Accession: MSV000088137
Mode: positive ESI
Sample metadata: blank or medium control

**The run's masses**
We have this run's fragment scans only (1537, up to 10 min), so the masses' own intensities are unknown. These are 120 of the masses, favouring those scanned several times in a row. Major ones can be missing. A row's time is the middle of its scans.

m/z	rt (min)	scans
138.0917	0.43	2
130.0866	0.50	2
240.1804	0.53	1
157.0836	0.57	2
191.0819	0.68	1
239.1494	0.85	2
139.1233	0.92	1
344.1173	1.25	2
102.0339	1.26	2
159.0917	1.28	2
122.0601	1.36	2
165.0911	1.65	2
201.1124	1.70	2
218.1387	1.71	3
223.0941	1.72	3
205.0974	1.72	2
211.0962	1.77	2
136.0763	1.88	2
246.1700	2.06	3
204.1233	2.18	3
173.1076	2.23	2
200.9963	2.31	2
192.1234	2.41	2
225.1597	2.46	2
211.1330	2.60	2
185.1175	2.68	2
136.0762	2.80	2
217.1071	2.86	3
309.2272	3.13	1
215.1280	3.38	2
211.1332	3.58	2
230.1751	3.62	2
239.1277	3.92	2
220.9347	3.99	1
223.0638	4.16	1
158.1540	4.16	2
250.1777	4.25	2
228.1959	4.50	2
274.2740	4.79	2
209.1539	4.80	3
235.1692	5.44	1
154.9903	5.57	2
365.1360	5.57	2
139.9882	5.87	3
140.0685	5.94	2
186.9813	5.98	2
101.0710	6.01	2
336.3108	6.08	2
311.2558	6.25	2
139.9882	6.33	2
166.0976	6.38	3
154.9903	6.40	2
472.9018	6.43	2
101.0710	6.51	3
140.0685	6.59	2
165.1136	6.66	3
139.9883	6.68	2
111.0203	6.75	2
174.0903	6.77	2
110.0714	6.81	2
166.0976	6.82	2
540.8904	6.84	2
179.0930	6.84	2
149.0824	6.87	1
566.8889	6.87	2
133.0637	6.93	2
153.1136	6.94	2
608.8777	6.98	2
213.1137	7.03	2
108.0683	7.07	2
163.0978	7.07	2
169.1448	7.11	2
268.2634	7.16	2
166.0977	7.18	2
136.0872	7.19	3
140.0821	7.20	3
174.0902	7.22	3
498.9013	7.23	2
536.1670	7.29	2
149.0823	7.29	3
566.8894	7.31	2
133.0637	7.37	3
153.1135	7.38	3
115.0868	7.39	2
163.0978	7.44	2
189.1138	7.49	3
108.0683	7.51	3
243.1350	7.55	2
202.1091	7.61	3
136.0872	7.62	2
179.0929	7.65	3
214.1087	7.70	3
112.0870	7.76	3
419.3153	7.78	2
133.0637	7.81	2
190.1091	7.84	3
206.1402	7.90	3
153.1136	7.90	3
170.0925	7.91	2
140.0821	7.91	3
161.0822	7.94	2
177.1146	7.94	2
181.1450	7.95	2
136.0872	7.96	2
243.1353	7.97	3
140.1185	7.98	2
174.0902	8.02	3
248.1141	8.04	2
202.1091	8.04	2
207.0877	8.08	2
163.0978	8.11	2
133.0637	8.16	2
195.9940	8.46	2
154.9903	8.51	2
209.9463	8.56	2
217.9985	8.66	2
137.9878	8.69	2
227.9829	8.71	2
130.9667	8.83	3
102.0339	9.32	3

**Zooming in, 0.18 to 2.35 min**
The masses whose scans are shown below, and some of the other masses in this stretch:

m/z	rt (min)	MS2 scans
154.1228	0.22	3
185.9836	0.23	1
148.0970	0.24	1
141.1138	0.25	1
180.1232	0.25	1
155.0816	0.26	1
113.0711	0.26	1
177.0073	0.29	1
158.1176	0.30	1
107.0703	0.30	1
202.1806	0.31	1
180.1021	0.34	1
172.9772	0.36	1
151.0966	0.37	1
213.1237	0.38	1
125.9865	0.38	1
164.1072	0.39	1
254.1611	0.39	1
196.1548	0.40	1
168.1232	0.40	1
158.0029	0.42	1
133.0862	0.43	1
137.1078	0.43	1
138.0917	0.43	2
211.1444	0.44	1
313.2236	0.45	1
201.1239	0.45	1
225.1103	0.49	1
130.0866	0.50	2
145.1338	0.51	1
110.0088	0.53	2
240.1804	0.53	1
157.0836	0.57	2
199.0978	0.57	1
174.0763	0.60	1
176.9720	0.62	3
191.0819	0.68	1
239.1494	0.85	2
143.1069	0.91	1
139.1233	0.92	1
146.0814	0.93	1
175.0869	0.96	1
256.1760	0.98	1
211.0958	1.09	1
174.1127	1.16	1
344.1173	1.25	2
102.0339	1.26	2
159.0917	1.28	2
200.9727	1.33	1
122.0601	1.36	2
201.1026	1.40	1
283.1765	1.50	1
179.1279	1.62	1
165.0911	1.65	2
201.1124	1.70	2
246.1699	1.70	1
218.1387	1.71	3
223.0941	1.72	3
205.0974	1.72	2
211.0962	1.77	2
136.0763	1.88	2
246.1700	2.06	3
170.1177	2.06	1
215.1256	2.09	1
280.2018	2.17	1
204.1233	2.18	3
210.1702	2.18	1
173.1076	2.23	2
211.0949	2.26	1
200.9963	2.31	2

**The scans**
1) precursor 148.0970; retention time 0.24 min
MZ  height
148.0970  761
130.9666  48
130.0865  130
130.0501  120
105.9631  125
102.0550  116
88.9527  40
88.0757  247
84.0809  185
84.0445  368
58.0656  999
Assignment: Composition C6H14NO3+; not identified further. Confidence 1.00.
Peak formulas, by exact mass: 58.0656: C3H8N+ loss of C3H6O3 | 84.0445: C4H6NO+ | 84.0809: C5H10N+ loss of CH2O2 + H2O | 88.0757: C4H10NO+ loss of C2H4O2 | 102.0550: C4H8NO2+ loss of C2H6O | 130.0865: C6H12NO2+ loss of H2O | 148.0970: precursor

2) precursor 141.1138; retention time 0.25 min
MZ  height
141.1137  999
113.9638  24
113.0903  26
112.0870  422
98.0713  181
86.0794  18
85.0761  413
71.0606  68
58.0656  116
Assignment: Putatively Methenamine (C6H12N4, [M+H]+): C1N2CN3CN1CN(C2)C3. Belongs to Organoheterocyclic compounds / Triazinanes.
Peak formulas, by exact mass: 58.0656: C3H8N+ loss of C3H5N3 | 71.0606: C3H7N2+ loss of C3H6N2 | 85.0761: C4H9N2+ loss of C2H4N2 | 98.0713: C4H8N3+ loss of C2H5N | 112.0870: C5H10N3+ loss of CH3N | 141.1137: precursor

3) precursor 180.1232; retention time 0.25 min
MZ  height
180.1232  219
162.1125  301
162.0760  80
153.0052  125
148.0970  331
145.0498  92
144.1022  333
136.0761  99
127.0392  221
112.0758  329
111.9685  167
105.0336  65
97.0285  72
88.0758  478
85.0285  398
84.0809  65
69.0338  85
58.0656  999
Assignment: C7H18NO4+; most likely C7H17NO4 as [M+H]+. No structure assigned. Confidence 0.83.
Peak formulas, by exact mass: 58.0656: C3H8N+ | 69.0338: C4H5O+ | 84.0809: C5H10N+ | 85.0285: C4H5O2+ | 88.0758: C4H10NO+ loss of C3H8O3 | 97.0285: C5H5O2+ | 112.0758: C6H10NO+ | 144.1022: C7H14NO2+ loss of 2 H2O | 148.0970: C6H14NO3+ loss of CH4O | 162.1125: C7H16NO3+ loss of H2O | 180.1232: precursor

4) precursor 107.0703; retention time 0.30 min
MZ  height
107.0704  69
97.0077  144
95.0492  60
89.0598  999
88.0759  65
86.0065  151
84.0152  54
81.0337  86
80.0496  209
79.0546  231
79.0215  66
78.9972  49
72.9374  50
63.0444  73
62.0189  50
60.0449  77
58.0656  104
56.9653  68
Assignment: C4H11O3+; most likely C4H10O3 as [M+H]+. No structure assigned. Confidence 0.98.
Ranked candidates for C4H10O3 [M+H]+: Diethylene glycol, OCCOCCO (0.30) | not listed (0.70)
Peak formulas, by exact mass: 63.0444: C2H7O2+ loss of C2H4O | 89.0598: C4H9O2+ loss of H2O | 107.0704: precursor

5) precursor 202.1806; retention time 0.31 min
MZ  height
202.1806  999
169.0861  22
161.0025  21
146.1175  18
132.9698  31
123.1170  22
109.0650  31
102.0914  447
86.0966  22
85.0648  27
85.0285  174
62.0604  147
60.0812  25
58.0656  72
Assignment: [M+H]+ of C11H23NO2. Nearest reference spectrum 4-Hydroxy-1-(2-hydroxyethyl)-2,2,6,6-tetramethylpiperidine, CC1(C)CC(O)CC(C)(C)N1CCO; the fit is partial, so an isomer is as likely.
Peak formulas, by exact mass: 58.0656: C3H8N+ | 62.0604: C2H8NO+ | 85.0648: C5H9O+ | 102.0914: C5H12NO+ | 123.1170: C9H15+ | 146.1175: C7H16NO2+ loss of C4H8 | 202.1806: precursor

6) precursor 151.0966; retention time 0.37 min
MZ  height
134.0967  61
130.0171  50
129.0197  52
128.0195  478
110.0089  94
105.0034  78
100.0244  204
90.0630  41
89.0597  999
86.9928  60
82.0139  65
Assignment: Likely Triethylene glycol, OCCOCCOCCO (C6H14O4, [M+H]+). Confidence 0.79. Likely class: Organooxygen compounds.
Ranked candidates for C6H14O4 [M+H]+: Triethylene glycol, OCCOCCOCCO (0.79) | not listed (0.21)
Peak formulas, by exact mass: 89.0597: C4H9O2+ (piece *CCOCCO)

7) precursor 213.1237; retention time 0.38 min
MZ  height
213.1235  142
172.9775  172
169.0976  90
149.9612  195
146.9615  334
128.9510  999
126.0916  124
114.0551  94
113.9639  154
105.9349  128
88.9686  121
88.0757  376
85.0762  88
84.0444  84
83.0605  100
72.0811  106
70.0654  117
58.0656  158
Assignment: Composition C10H17N2O3+; not identified further. This scan alone may not settle the call. Much of the strong signal is not assigned to this ion.

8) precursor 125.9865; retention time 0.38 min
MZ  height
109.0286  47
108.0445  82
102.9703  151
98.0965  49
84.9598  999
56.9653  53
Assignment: Reads as calcium adduct ion (CaC3H4NO2+). Confidence 0.65.

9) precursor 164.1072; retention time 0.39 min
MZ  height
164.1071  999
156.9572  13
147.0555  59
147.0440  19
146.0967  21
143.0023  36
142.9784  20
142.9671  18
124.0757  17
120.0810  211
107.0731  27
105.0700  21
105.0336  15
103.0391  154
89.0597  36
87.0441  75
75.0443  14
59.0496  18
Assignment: C10H14NO+; most likely C10H13NO as [M+H]+. No structure assigned.

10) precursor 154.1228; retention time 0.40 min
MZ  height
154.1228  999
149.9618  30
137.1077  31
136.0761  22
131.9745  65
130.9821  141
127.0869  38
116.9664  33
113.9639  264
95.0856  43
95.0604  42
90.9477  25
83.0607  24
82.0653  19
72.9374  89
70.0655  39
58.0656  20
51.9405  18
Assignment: Ion formula probably C9H16NO+.

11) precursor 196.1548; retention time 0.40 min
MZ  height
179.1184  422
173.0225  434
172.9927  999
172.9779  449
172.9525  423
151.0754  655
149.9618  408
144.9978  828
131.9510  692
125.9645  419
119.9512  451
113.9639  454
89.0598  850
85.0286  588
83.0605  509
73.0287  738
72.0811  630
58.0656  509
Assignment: Ion formula probably C8H22NO4+. This spectrum alone may not be enough to confirm it. Much of the strong signal is not assigned to this ion.

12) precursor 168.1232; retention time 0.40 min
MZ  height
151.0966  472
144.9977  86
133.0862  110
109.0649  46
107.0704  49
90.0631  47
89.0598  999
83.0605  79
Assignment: Appears at about the same time as scan 6, and together they fit one molecule, C6H14O4, as [M+H]+ there and [M+NH4]+ here. Tentatively Triethylene glycol, OCCOCCOCCO (C6H14O4, [M+NH4]+). Confidence 0.69. Likely class: Organooxygen compounds.
Ranked candidates for C6H14O4 [M+NH4]+: Triethylene glycol, OCCOCCOCCO (0.69) | not listed (0.31)
Peak formulas, by exact mass: 89.0598: C4H9O2+ | 107.0704: C4H11O3+ loss of C2H7NO | 133.0862: C6H13O3+ loss of H2O + NH3 | 151.0966: C6H15O4+ loss of NH3

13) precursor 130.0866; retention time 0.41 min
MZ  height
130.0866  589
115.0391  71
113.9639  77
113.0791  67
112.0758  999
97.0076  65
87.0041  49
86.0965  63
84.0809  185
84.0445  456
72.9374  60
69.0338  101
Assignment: C6H12NO2+; most likely C6H11NO2 as [M+H]+. No structure assigned. Confidence 0.89.
Ranked candidates for C6H11NO2 [M+H]+: 1-(2-Hydroxyethyl)pyrrolidin-2-one, O=C1CCCN1CCO (0.47) | not listed (0.53)
Peak formulas, by exact mass: 69.0338: C4H5O+ loss of C2H7NO | 84.0445: C4H6NO+ loss of C2H6O | 84.0809: C5H10N+ loss of CH2O2 | 86.0965: C5H12N+ loss of CO2 | 112.0758: C6H10NO+ loss of H2O | 130.0866: precursor

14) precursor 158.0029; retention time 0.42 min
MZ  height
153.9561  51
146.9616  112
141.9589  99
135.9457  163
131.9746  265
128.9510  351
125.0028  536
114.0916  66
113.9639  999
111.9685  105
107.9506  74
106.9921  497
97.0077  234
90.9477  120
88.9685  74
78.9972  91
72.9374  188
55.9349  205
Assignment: Reads as iron adduct ion (FeC5H10O2+). This scan alone may not settle the call. Confidence 0.95.

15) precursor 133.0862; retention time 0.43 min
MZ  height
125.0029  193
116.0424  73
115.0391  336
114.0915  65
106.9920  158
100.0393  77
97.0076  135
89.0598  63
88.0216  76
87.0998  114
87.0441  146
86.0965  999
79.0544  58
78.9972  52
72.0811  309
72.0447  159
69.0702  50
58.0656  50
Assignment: Precursor loses C2H6O to 87.0441. Low-mass fragments fit 89.0598 C4H9O2+, 87.0441 C4H7O2+, 72.0811 C4H10N+, 72.0447 C3H6NO+, 69.0702 C5H9+, 58.0656 C3H8N+. Formula: undetermined. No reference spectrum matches.

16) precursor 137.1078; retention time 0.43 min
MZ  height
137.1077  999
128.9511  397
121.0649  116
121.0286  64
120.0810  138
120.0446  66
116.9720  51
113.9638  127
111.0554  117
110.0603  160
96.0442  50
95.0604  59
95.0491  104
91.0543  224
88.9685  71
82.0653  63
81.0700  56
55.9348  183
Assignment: Precursor loses NH3 to 120.0810, C3H6 to 95.0604. Low-mass fragments fit 120.0810 C8H10N+, 95.0604 C5H7N2+, 91.0543 C7H7+, 82.0653 C5H8N+, 81.0700 C6H9+. Formula: undetermined. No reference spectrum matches.

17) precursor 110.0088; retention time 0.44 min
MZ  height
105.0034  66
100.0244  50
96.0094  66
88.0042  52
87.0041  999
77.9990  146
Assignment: Reads as magnesium adduct ion (MgC3H4NO2+). Confidence 0.94.

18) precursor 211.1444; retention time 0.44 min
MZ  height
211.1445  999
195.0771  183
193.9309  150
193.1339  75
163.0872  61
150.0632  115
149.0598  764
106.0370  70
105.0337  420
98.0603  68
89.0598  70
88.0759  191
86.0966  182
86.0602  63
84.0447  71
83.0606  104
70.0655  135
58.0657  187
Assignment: Ion formula probably C11H19N2O2+. Confidence 0.87.
Peak formulas, by exact mass: 58.0657: C3H8N+ | 70.0655: C4H8N+ | 83.0606: C4H7N2+ | 84.0447: C4H6NO+ | 86.0602: C4H8NO+ | 86.0966: C5H12N+ | 88.0759: C4H10NO+ | 98.0603: C5H8NO+ | 105.0337: C7H5O+ | 163.0872: C9H11N2O+ | 193.1339: C11H17N2O+ loss of H2O | 211.1445: precursor

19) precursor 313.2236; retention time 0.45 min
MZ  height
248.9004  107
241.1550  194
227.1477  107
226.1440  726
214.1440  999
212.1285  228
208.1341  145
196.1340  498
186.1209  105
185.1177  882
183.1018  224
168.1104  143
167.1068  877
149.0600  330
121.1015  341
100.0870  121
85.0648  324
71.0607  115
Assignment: Low-mass fragments fit 121.1015 C9H13+, 100.0870 C4H10N3+, 71.0607 C3H7N2+. Ranked ion formulas (unconfirmed): C15H29N4O3+, score 0.27. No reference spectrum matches.

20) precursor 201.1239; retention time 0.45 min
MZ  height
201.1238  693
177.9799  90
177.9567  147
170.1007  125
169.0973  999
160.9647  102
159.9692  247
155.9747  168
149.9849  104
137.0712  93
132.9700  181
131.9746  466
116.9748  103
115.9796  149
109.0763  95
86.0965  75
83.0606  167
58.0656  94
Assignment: Composition C9H17N2O3+; not identified further. This scan alone may not settle the call.

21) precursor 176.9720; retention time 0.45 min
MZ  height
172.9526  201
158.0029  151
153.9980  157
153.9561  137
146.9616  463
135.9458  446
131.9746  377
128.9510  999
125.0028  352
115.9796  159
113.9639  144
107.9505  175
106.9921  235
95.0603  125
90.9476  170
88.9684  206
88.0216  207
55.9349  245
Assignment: Reads as inorganic or metal-containing ion. Confidence 0.80.

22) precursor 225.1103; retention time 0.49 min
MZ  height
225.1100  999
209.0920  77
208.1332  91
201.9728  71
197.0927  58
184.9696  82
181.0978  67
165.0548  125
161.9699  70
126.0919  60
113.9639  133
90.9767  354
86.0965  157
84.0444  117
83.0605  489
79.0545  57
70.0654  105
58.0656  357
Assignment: Low-mass fragments fit 86.0965 C5H12N+, 83.0605 C4H7N2+, 70.0654 C4H8N+, 58.0656 C3H8N+. Formula: undetermined. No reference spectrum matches.

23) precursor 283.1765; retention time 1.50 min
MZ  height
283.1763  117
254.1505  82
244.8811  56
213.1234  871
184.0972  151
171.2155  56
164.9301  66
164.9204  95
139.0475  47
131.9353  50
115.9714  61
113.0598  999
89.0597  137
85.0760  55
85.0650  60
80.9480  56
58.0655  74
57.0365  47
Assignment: Ion formula probably C13H23N4O3+. Confidence 0.51.
Peak formulas, by exact mass: 58.0655: C3H8N+ | 85.0650: C5H9O+ | 85.0760: C4H9N2+ | 113.0598: C6H9O2+ | 184.0972: C9H14NO3+ loss of C4H9N3 | 213.1234: C10H17N2O3+ loss of C3H6N2 | 254.1505: C12H20N3O3+ loss of CH3N | 283.1763: precursor

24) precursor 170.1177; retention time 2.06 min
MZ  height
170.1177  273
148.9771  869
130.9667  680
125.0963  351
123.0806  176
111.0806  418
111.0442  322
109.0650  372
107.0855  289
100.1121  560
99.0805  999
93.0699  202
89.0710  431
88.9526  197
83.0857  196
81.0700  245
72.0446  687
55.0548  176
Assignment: Ion formula probably C9H16NO2+. Confidence 0.88.
Peak formulas, by exact mass: 55.0548: C4H7+ | 72.0446: C3H6NO+ loss of C6H10O | 81.0700: C6H9+ loss of C3H7NO2 | 83.0857: C6H11+ loss of C3H5NO2 | 93.0699: C7H9+ loss of C2H7NO2 | 99.0805: C6H11O+ loss of C3H5NO | 100.1121: C6H14N+ loss of C3H2O2 | 107.0855: C8H11+ loss of CH5NO2 | 109.0650: C7H9O+ loss of C2H7NO | 111.0442: C6H7O2+ loss of C3H9N | 111.0806: C7H11O+ loss of C2H5NO | 123.0806: C8H11O+ loss of CH5NO | 125.0963: C8H13O+ loss of CH3NO | 170.1177: precursor

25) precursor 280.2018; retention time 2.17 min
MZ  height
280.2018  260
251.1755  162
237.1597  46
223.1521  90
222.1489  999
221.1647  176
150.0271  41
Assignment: Ion formula probably C15H26N3O2+. Confidence 0.61.
Peak formulas, by exact mass: 221.1647: C13H21N2O+ loss of C2H5NO | 222.1489: C13H20NO2+ loss of C2H6N2 | 237.1597: C13H21N2O2+ loss of C2H5N | 251.1755: C14H23N2O2+ loss of CH3N | 280.2018: precursor

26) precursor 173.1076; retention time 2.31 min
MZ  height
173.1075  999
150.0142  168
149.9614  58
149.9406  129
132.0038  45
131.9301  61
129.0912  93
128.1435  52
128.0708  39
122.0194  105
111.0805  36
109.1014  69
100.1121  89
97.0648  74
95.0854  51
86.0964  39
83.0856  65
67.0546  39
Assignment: Ion formula probably C11H13N2+. This spectrum alone may not be enough to confirm it.

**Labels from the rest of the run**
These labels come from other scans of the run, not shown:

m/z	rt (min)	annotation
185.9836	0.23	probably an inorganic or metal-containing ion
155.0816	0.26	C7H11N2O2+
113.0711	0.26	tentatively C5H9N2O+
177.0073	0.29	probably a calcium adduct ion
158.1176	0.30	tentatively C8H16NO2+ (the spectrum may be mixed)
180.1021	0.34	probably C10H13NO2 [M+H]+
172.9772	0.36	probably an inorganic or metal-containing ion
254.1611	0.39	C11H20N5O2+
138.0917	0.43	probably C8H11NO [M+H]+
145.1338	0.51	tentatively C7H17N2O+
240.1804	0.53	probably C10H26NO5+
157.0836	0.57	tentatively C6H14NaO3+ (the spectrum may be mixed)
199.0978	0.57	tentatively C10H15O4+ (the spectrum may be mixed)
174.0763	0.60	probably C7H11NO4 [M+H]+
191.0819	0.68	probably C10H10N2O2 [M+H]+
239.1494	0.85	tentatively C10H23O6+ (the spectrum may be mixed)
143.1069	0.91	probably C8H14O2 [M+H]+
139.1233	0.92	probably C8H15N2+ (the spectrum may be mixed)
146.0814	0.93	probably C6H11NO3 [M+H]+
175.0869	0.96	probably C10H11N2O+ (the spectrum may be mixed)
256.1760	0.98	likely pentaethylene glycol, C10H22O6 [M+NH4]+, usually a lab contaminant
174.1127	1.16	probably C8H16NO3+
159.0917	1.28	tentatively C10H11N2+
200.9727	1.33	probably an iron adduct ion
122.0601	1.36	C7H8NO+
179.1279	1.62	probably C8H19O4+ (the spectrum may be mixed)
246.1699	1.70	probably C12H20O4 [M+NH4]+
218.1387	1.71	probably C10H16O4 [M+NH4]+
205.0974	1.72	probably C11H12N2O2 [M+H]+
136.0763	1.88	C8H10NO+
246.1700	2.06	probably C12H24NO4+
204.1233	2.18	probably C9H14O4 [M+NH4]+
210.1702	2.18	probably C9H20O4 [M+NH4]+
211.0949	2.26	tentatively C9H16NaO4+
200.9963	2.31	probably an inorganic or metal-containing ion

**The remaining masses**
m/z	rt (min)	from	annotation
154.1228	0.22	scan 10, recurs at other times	tentatively C9H16NO+ (perhaps background, or a peak's tail)
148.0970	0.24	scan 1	C6H14NO3+
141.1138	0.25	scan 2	putatively Methenamine, C6H12N4 [M+H]+, usually a lab contaminant
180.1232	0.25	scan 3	probably C7H17NO4 [M+H]+
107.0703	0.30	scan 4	probably C4H10O3 [M+H]+
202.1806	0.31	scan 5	tentatively 4-Hydroxy-1-(2-hydroxyethyl)-2,2,6,6-tetramethylpiperidine or an isomer, C11H23NO2 [M+H]+, usually a lab contaminant
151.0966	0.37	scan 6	likely Triethylene glycol, C6H14O4 [M+H]+, usually a lab contaminant
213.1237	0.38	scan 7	probably C10H17N2O3+ (the spectrum may be mixed)
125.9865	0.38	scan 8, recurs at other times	probably a calcium adduct ion (perhaps background, or a peak's tail)
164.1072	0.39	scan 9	probably C10H13NO [M+H]+
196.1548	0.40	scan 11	tentatively C8H22NO4+ (the spectrum may be mixed)
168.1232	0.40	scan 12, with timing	probably [M+NH4]+ of the molecule that gives 151.0966 (likely Triethylene glycol), usually a lab contaminant
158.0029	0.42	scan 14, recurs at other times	probably an iron adduct ion (perhaps background, or a peak's tail)
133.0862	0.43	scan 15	no label
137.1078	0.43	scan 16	no label
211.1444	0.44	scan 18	tentatively C11H19N2O2+
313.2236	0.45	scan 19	no label
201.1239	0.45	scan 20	probably C9H17N2O3+
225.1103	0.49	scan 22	no label
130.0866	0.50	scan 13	probably C6H11NO2 [M+H]+
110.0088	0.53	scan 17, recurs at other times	probably a magnesium adduct ion (perhaps background, or a peak's tail)
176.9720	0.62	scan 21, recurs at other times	probably an inorganic or metal-containing ion (perhaps background, or a peak's tail)
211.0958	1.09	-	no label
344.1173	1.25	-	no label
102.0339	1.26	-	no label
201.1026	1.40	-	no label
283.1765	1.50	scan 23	tentatively C13H23N4O3+
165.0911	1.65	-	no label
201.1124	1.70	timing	probably [M+H]+ of the molecule that gives 218.1387 (C10H16O4)
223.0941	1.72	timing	probably [M+Na]+ of the molecule that gives 218.1387 (C10H16O4)
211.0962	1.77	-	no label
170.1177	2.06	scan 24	tentatively C9H16NO2+
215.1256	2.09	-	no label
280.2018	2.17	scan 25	tentatively C15H26N3O2+
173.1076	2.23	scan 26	tentatively C11H13N2+

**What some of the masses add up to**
- At 0.37 min, 2 masses probably come from one molecule, likely Triethylene glycol (C6H14O4), usually a lab contaminant: 151.0966 [M+H]+ and 168.1232 [M+NH4]+.
- At 1.71 min, 3 masses probably come from one molecule, C10H16O4: 218.1387 [M+NH4]+, 201.1124 [M+H]+ and 223.0941 [M+Na]+.